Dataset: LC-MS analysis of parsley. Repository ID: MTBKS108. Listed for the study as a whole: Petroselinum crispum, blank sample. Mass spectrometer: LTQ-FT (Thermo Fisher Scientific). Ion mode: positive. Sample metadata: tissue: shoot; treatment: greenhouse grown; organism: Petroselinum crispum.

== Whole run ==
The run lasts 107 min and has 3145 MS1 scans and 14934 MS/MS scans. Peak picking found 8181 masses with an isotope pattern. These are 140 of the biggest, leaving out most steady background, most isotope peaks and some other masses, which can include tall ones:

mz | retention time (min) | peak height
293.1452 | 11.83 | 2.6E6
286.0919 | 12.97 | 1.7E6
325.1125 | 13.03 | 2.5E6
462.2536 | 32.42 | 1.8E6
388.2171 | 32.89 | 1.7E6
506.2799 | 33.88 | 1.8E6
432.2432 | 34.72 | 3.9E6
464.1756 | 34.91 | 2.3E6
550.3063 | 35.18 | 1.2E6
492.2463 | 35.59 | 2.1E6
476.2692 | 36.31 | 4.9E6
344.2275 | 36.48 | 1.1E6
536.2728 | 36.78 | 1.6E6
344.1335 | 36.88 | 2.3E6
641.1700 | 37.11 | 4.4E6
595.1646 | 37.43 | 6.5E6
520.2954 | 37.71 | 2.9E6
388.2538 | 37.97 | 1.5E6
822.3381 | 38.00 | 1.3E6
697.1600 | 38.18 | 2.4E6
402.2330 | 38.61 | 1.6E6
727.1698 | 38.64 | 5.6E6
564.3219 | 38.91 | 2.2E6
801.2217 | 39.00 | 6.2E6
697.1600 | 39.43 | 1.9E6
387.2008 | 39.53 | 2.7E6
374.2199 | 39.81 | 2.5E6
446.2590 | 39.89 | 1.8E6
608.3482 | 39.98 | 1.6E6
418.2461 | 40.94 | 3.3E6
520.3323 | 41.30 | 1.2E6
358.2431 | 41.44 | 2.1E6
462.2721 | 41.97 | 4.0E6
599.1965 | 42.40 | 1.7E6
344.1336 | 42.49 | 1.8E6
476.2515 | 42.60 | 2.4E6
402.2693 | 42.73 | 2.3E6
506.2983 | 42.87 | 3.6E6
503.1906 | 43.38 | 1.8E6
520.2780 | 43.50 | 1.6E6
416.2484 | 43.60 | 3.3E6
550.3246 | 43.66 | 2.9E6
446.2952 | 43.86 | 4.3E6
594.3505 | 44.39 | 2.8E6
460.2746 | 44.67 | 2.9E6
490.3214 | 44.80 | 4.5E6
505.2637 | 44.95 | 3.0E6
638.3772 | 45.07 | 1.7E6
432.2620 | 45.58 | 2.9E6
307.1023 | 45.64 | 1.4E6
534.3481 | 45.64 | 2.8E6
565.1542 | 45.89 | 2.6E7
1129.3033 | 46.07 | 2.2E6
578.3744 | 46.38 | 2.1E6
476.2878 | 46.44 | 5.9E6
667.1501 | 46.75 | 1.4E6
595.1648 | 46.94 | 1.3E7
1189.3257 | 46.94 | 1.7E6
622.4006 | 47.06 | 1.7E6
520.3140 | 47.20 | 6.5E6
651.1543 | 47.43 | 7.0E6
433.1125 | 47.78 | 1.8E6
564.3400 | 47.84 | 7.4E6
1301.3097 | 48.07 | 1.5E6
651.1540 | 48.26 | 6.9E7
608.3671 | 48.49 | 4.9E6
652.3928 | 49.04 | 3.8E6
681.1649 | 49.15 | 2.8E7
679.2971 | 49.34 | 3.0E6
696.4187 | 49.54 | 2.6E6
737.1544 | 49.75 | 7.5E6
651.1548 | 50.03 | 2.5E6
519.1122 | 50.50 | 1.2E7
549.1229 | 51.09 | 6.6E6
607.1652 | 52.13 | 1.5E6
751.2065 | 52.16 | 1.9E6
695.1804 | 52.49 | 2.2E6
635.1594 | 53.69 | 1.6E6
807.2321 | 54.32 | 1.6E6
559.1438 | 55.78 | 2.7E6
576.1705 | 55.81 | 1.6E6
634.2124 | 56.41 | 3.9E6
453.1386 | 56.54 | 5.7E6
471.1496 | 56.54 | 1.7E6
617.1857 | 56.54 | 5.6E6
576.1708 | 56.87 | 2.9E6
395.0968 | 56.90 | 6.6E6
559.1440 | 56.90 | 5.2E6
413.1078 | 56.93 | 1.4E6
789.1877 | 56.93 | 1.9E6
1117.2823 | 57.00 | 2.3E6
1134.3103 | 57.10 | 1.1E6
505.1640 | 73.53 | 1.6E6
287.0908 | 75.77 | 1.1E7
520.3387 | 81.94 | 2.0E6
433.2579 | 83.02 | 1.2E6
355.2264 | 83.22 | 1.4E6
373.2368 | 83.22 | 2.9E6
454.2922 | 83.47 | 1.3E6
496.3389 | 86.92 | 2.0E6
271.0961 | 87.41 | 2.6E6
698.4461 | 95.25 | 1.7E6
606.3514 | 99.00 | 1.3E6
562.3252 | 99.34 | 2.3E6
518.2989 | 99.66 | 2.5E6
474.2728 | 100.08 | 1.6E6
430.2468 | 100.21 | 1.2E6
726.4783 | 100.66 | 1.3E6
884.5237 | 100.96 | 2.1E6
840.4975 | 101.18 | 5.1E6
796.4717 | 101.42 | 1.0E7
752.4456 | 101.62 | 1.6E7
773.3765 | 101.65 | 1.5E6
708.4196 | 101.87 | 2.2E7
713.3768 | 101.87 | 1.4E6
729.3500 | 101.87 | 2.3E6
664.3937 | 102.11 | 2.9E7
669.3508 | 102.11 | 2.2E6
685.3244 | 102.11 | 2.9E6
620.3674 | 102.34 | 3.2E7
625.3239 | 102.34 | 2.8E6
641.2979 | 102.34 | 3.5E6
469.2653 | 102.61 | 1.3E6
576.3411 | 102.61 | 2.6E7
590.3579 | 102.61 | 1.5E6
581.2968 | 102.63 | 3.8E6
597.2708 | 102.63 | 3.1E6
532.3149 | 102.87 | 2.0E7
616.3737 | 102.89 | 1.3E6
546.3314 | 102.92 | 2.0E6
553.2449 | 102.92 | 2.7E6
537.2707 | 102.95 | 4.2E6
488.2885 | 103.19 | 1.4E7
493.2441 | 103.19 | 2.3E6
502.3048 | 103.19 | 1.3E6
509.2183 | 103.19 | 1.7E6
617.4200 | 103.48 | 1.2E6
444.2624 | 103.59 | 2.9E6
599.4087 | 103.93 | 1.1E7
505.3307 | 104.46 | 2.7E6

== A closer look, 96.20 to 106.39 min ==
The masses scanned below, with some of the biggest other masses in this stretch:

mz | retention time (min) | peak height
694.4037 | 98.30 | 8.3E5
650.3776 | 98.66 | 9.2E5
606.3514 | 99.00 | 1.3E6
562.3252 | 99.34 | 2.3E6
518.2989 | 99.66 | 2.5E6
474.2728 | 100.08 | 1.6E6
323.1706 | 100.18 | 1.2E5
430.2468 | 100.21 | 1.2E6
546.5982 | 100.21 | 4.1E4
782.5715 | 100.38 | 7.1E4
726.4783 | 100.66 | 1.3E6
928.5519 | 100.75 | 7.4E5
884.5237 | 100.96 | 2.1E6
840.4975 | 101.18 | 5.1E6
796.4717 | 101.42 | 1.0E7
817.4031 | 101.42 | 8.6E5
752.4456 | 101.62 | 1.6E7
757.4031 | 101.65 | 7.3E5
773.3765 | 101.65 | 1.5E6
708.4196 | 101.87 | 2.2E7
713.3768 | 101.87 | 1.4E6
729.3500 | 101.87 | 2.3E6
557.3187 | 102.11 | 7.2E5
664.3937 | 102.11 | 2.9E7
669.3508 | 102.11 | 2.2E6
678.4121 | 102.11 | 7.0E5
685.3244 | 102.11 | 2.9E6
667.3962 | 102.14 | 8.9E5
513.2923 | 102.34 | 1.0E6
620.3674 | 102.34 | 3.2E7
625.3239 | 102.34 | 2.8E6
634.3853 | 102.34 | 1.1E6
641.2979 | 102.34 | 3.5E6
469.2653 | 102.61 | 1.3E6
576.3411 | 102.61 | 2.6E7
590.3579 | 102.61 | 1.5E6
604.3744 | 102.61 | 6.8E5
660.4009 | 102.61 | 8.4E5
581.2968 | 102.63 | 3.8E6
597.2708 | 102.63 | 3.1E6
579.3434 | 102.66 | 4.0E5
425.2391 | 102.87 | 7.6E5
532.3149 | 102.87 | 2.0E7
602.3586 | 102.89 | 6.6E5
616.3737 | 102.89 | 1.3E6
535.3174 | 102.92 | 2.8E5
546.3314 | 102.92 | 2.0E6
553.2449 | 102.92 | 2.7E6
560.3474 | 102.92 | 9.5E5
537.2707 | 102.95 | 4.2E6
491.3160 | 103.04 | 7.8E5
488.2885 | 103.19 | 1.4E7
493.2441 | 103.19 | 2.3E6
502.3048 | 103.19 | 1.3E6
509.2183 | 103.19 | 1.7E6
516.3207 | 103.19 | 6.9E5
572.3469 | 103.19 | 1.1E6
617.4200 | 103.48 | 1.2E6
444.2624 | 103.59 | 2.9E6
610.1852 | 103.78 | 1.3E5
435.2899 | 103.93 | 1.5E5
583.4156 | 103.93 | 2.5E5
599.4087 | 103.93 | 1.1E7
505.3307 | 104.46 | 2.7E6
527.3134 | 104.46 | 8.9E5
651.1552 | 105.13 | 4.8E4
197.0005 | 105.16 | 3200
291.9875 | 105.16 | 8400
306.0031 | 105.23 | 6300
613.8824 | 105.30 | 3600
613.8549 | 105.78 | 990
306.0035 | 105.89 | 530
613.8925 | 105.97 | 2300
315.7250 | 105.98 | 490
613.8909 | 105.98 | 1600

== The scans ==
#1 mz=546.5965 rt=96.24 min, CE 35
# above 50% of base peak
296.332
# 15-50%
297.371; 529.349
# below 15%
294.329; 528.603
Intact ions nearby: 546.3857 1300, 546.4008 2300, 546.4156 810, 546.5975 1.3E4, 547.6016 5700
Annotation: Tentative composition C38H76N+. Confidence 0.59.
Structure candidates for C38H76N [M]+, most likely first: dimethyl-bis[(Z)-octadec-9-enyl]azanium, CCCCCCCCC=CCCCCCCCC[N+](C)(C)CCCCCCCCC=CCCCCCCCC (39%) | dimethyl-bis(octadec-1-enyl)azanium, CCCCCCCCCCCCCCCCC=C[N+](C)(C)C=CCCCCCCCCCCCCCCCC (6%) | not listed (55%)
Assigned peaks: 296.332 = C20H42N+

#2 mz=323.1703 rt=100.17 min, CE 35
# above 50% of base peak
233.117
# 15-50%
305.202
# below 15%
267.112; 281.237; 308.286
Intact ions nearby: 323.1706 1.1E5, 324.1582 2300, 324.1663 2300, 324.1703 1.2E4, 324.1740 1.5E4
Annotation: Candidate ion formulas, none certain: C14H27O8+ 0.18. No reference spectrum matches.

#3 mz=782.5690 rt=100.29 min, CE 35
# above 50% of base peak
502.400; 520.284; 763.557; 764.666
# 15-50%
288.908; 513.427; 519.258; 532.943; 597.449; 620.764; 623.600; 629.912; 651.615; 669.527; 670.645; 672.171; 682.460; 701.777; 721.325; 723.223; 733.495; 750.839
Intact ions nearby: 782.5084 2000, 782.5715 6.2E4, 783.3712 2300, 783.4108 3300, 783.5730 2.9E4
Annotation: Tentatively the lipid PC 36:4 (C44H80NO8P, [M+H]+). Some main peaks are unassigned, so the spectrum may be mixed.

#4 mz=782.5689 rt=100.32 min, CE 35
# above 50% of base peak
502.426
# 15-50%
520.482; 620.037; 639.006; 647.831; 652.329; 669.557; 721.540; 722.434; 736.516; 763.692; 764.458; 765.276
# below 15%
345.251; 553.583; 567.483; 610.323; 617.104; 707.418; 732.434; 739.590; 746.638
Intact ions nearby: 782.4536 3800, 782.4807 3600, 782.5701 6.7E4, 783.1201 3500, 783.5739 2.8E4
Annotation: Tentative composition C44H81NO8P+.

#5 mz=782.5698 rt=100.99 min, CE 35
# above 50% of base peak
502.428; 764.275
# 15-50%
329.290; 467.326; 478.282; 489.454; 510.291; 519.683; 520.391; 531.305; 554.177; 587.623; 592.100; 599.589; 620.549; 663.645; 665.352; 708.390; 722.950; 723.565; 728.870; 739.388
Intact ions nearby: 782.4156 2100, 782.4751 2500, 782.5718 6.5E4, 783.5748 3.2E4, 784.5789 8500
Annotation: Tentative composition C44H81NO8P+. Some main peaks are unassigned, so the spectrum may be mixed.

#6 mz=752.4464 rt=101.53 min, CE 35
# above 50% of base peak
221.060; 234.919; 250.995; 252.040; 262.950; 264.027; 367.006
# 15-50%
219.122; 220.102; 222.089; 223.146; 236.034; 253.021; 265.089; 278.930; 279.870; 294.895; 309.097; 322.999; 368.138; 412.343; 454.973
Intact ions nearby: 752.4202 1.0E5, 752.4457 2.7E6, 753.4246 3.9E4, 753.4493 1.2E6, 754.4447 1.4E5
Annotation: Candidate ion formulas, none certain: C33H72NO13P2+ 0.41. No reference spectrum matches.

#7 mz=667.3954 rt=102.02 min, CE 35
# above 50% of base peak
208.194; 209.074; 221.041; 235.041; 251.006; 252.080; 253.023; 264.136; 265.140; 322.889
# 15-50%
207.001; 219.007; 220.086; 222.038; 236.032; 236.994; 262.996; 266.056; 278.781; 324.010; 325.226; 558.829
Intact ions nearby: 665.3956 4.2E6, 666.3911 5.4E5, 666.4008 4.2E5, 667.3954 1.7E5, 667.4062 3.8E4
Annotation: Candidate ion formulas, none certain: C30H61N4O8P2+ 0.10. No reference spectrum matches.

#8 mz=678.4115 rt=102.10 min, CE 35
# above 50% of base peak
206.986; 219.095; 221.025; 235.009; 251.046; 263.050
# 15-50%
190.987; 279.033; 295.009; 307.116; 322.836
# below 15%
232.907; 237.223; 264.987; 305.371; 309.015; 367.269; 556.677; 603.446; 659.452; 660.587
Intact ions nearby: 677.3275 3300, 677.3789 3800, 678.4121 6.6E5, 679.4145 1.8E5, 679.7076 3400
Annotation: No formula scored well. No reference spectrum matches.

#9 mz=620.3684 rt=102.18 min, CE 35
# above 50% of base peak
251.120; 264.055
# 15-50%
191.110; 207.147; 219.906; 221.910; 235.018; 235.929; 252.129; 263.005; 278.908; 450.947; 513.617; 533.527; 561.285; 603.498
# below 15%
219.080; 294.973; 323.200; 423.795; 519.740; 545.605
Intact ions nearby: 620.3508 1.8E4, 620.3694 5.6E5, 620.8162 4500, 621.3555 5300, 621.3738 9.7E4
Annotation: Candidate ion formulas, none certain: C27H60NO10P2+ 0.21. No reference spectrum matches.

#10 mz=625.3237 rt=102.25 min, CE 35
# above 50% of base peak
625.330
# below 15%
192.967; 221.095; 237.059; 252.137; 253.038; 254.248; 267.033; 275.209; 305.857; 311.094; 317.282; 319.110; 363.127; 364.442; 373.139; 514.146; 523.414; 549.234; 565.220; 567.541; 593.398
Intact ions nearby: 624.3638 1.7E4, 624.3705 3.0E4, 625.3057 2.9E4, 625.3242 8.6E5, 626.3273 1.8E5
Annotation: No formula scored well. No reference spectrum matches.

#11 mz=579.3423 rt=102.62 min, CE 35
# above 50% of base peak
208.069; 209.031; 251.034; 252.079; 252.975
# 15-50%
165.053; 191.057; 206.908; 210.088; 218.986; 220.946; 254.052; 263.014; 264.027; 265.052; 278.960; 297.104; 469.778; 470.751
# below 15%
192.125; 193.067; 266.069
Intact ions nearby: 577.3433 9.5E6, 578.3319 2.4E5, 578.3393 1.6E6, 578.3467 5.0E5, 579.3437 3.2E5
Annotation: Candidate ion formulas, none certain: C26H51N4O8S+ 0.55. Assuming C26H51N4O8S+: assigned ions: 297.104 C8H17N4O8+, 266.069 C9H16NO6S+, 252.975 C5H5N2O8S+, 252.079 C11H14N3O2S+, 210.088 C9H12N3O3+, 209.031 C7H5N4O4+, 191.057 C8H7N4O2+. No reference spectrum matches.

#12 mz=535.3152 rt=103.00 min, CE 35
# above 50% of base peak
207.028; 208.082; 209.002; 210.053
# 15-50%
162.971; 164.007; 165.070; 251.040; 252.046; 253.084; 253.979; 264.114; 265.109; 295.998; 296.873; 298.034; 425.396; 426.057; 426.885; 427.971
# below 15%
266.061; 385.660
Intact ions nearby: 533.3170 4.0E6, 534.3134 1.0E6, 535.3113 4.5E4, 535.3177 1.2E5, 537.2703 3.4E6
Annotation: Candidate ion formulas, none certain: C24H47N4O7S+ 0.31. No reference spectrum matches.

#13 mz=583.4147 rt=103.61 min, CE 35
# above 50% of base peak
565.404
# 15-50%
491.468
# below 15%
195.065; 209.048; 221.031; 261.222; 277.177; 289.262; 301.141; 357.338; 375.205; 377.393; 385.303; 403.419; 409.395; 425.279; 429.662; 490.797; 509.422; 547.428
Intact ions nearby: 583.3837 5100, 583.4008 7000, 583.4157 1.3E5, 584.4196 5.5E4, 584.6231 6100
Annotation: Tentative composition C40H55O3+. Confidence 0.54.
Structure candidates, most likely first: Cyclodiadinoxanthin, CC(C#CC1=C(C)CC(O)CC1(C)C)=CC=CC(C)=CC=CC=C(C)C=CC=C(C)C=CC12OC(CC1(C)C)CC2(C)O as [M+H]+ (15%) | Capsanthin-3,6-epoxide, CC(C=CC=C(C)C=CC(=O)C1(C)CC(O)CC1(C)C)=CC=CC=C(C)C=CC=C(C)C=CC12OC(CC1(C)C)CC2(C)O as [M+H-H2O]+ (5%) | not listed (80%)
Assigned peaks: 261.222 = C18H29O+ | 565.404 = C40H53O2+ (loss of H2O)

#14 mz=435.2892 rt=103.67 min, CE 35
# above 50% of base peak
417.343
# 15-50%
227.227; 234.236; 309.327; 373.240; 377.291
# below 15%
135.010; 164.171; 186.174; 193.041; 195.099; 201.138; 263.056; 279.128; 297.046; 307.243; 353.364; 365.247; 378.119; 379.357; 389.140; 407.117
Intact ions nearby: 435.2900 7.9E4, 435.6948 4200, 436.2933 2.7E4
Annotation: Tentative composition C29H39O3+. This scan alone may not settle the call. Some main peaks are unassigned, so the spectrum may be mixed.

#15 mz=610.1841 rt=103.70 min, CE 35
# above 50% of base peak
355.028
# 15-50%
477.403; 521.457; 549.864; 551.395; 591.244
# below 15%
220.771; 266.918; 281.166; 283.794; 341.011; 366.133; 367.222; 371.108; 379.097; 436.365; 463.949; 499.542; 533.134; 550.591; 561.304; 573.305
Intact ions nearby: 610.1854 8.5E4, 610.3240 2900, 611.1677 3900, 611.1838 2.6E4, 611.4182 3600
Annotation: Reads as siloxane background ion. This scan alone may not settle the call. Confidence 0.93.

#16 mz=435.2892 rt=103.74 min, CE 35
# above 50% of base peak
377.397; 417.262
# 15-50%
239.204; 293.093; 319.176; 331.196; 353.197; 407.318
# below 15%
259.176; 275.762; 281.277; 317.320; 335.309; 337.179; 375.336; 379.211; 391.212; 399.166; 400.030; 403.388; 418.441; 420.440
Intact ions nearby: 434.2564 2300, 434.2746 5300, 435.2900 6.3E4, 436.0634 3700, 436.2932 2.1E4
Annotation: Tentative composition C29H39O3+. This scan alone may not settle the call. Some main peaks are unassigned, so the spectrum may be mixed.

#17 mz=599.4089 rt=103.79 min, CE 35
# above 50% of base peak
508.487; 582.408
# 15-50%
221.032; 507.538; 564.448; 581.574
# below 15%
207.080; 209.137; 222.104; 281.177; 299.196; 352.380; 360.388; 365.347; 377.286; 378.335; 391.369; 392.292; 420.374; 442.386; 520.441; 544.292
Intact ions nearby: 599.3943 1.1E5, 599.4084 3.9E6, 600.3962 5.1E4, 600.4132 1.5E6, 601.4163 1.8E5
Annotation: Tentative composition C40H55O4+. Some main peaks are unassigned, so the spectrum may be mixed.

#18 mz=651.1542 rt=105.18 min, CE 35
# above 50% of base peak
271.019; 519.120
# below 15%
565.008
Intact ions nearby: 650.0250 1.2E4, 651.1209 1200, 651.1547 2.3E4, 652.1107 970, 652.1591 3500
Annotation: The ion is C29H31O17+. This scan alone may not settle the call. Some main peaks are unassigned, so the spectrum may be mixed.

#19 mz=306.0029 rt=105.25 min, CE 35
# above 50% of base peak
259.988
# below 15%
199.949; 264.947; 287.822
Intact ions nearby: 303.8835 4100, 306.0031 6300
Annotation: Reads as inorganic or metal-containing ion. Confidence 0.65.

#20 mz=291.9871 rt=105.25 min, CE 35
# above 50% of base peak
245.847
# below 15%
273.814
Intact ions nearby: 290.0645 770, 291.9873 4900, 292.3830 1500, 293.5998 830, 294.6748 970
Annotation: Reads as inorganic or metal-containing ion. Confidence 0.65.

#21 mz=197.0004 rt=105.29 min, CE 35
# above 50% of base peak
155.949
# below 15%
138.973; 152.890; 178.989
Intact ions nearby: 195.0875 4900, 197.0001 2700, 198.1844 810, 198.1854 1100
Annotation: Reads as inorganic or metal-containing ion. Confidence 0.65.

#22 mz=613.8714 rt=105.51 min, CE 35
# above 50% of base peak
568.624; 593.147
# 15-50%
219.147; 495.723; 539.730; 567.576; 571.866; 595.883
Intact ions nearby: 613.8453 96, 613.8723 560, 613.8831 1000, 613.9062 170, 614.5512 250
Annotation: Reads as inorganic or metal-containing ion. Confidence 0.65. The spectrum may be mixed.

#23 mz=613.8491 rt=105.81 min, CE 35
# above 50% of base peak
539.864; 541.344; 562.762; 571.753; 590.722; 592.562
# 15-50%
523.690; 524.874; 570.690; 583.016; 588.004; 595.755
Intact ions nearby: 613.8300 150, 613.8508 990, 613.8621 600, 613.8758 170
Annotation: Reads as inorganic or metal-containing ion. Confidence 0.65.

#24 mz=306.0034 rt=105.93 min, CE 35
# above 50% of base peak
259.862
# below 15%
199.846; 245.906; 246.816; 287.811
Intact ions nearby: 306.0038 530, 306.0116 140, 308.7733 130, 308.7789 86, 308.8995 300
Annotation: Reads as inorganic or metal-containing ion. Confidence 0.65.

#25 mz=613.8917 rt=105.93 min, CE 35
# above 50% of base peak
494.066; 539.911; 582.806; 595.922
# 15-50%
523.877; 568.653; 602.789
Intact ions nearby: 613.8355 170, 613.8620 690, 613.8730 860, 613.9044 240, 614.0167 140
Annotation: Reads as inorganic or metal-containing ion. Confidence 0.65.

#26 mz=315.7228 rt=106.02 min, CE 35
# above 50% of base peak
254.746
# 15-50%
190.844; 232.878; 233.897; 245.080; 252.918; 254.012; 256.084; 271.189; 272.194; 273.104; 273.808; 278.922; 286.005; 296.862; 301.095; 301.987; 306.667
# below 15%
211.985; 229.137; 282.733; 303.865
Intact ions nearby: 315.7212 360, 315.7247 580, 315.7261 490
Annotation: Reads as inorganic or metal-containing ion. Confidence 0.65. The spectrum may be mixed.

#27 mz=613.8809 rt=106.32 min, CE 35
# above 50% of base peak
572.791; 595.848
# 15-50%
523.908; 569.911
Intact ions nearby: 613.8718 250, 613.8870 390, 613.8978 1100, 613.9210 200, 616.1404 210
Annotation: Reads as inorganic or metal-containing ion. Confidence 0.65. The spectrum may be mixed.

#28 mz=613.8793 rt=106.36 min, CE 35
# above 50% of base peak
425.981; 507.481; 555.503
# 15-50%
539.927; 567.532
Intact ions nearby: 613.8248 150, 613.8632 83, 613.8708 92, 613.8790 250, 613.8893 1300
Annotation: Reads as inorganic or metal-containing ion. Confidence 0.65. The spectrum may be mixed.

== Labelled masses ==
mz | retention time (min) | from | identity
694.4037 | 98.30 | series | likely a PEG-type polymer or detergent, in a series with steps of C2H4O
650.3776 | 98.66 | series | likely a PEG-type polymer or detergent, in a series with steps of C2H4O
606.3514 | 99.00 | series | likely a PEG-type polymer or detergent, in a series with steps of C2H4O
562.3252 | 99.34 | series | likely a PEG-type polymer or detergent, in a series with steps of C2H4O
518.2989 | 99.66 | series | likely a PEG-type polymer or detergent, in a series with steps of C2H4O
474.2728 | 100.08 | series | likely a PEG-type polymer or detergent, in a series with steps of C2H4O
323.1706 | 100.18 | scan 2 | unknown
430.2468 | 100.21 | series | likely a PEG-type polymer or detergent, in a series with steps of C2H4O
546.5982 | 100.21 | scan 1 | tentatively C38H76N+
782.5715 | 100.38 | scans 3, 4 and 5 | tentatively PC 36:4, C44H80NO8P [M+H]+ (the spectrum may be mixed)
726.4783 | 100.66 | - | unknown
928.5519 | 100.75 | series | likely a PEG-type polymer or detergent, in a series with steps of C2H4O
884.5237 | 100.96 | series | likely a PEG-type polymer or detergent, in a series with steps of C2H4O
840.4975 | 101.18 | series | likely a PEG-type polymer or detergent, in a series with steps of C2H4O
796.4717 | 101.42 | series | likely a PEG-type polymer or detergent, in a series with steps of C2H4O
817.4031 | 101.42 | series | likely a PEG-type polymer or detergent, in a series with steps of C2H4O
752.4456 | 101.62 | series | likely a PEG-type polymer or detergent, in a series with steps of C2H4O
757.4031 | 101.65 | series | likely a PEG-type polymer or detergent, in a series with steps of C2H4O
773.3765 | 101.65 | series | likely a PEG-type polymer or detergent, in a series with steps of C2H4O
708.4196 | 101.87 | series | likely a PEG-type polymer or detergent, in a series with steps of C2H4O
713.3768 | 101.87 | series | likely a PEG-type polymer or detergent, in a series with steps of C2H4O
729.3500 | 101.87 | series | likely a PEG-type polymer or detergent, in a series with steps of C2H4O
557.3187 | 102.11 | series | likely a PEG-type polymer or detergent, in a series with steps of C2H4O
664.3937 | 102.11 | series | likely a PEG-type polymer or detergent, in a series with steps of C2H4O
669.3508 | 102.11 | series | likely a PEG-type polymer or detergent, in a series with steps of C2H4O
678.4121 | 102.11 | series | likely a PEG-type polymer or detergent, in a series with steps of C2H4O
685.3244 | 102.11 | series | likely a PEG-type polymer or detergent, in a series with steps of C2H4O
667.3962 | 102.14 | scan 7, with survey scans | probably an isotope peak of 664.3937
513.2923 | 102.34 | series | likely a PEG-type polymer or detergent, in a series with steps of C2H4O
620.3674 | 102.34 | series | likely a PEG-type polymer or detergent, in a series with steps of C2H4O
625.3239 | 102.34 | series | likely a PEG-type polymer or detergent, in a series with steps of C2H4O
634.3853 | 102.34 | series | likely a PEG-type polymer or detergent, in a series with steps of C2H4O
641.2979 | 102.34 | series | likely a PEG-type polymer or detergent, in a series with steps of C2H4O
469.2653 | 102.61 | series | likely a PEG-type polymer or detergent, in a series with steps of C2H4O
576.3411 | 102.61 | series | likely a PEG-type polymer or detergent, in a series with steps of C2H4O
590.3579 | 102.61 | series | likely a PEG-type polymer or detergent, in a series with steps of C2H4O
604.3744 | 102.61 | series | likely a PEG-type polymer or detergent, in a series with steps of C2H4O
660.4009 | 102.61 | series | likely a PEG-type polymer or detergent, in a series with steps of C2H4O
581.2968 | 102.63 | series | likely a PEG-type polymer or detergent, in a series with steps of C2H4O
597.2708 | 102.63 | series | likely a PEG-type polymer or detergent, in a series with steps of C2H4O
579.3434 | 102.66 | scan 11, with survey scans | probably an isotope peak of 576.3411
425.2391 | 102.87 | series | likely a PEG-type polymer or detergent, in a series with steps of C2H4O
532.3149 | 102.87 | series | likely a PEG-type polymer or detergent, in a series with steps of C2H4O
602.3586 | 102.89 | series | likely a PEG-type polymer or detergent, in a series with steps of C2H4O
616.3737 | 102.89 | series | likely a PEG-type polymer or detergent, in a series with steps of C2H4O
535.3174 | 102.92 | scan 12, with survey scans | probably an isotope peak of 532.3149
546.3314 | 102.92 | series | likely a PEG-type polymer or detergent, in a series with steps of C2H4O
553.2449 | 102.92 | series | likely a PEG-type polymer or detergent, in a series with steps of C2H4O
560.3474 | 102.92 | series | likely a PEG-type polymer or detergent, in a series with steps of C2H4O
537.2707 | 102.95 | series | likely a PEG-type polymer or detergent, in a series with steps of C2H4O
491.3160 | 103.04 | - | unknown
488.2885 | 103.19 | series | likely a PEG-type polymer or detergent, in a series with steps of C2H4O
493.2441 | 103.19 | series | likely a PEG-type polymer or detergent, in a series with steps of C2H4O
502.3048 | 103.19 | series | likely a PEG-type polymer or detergent, in a series with steps of C2H4O
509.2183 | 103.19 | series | likely a PEG-type polymer or detergent, in a series with steps of C2H4O
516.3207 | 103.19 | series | likely a PEG-type polymer or detergent, in a series with steps of C2H4O
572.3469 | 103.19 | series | likely a PEG-type polymer or detergent, in a series with steps of C2H4O
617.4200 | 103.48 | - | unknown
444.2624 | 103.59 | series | likely a PEG-type polymer or detergent, in a series with steps of C2H4O
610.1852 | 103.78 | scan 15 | probably a siloxane background ion
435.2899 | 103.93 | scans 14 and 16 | tentatively C29H39O3+ (the spectrum may be mixed)
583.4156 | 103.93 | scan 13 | tentatively C40H55O3+
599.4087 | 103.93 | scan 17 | tentatively C40H55O4+ (the spectrum may be mixed)
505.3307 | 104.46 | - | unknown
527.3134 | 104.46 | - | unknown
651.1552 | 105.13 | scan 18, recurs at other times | probably C29H31O17+ (the spectrum may be mixed) (perhaps background, or a peak's tail)
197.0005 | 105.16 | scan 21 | probably an inorganic or metal-containing ion
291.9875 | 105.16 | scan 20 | probably an inorganic or metal-containing ion
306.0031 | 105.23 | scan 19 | probably an inorganic or metal-containing ion
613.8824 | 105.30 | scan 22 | probably an inorganic or metal-containing ion
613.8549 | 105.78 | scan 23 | probably an inorganic or metal-containing ion
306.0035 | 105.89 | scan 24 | probably an inorganic or metal-containing ion
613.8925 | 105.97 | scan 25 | probably an inorganic or metal-containing ion
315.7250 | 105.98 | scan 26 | probably an inorganic or metal-containing ion
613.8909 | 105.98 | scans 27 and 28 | probably an inorganic or metal-containing ion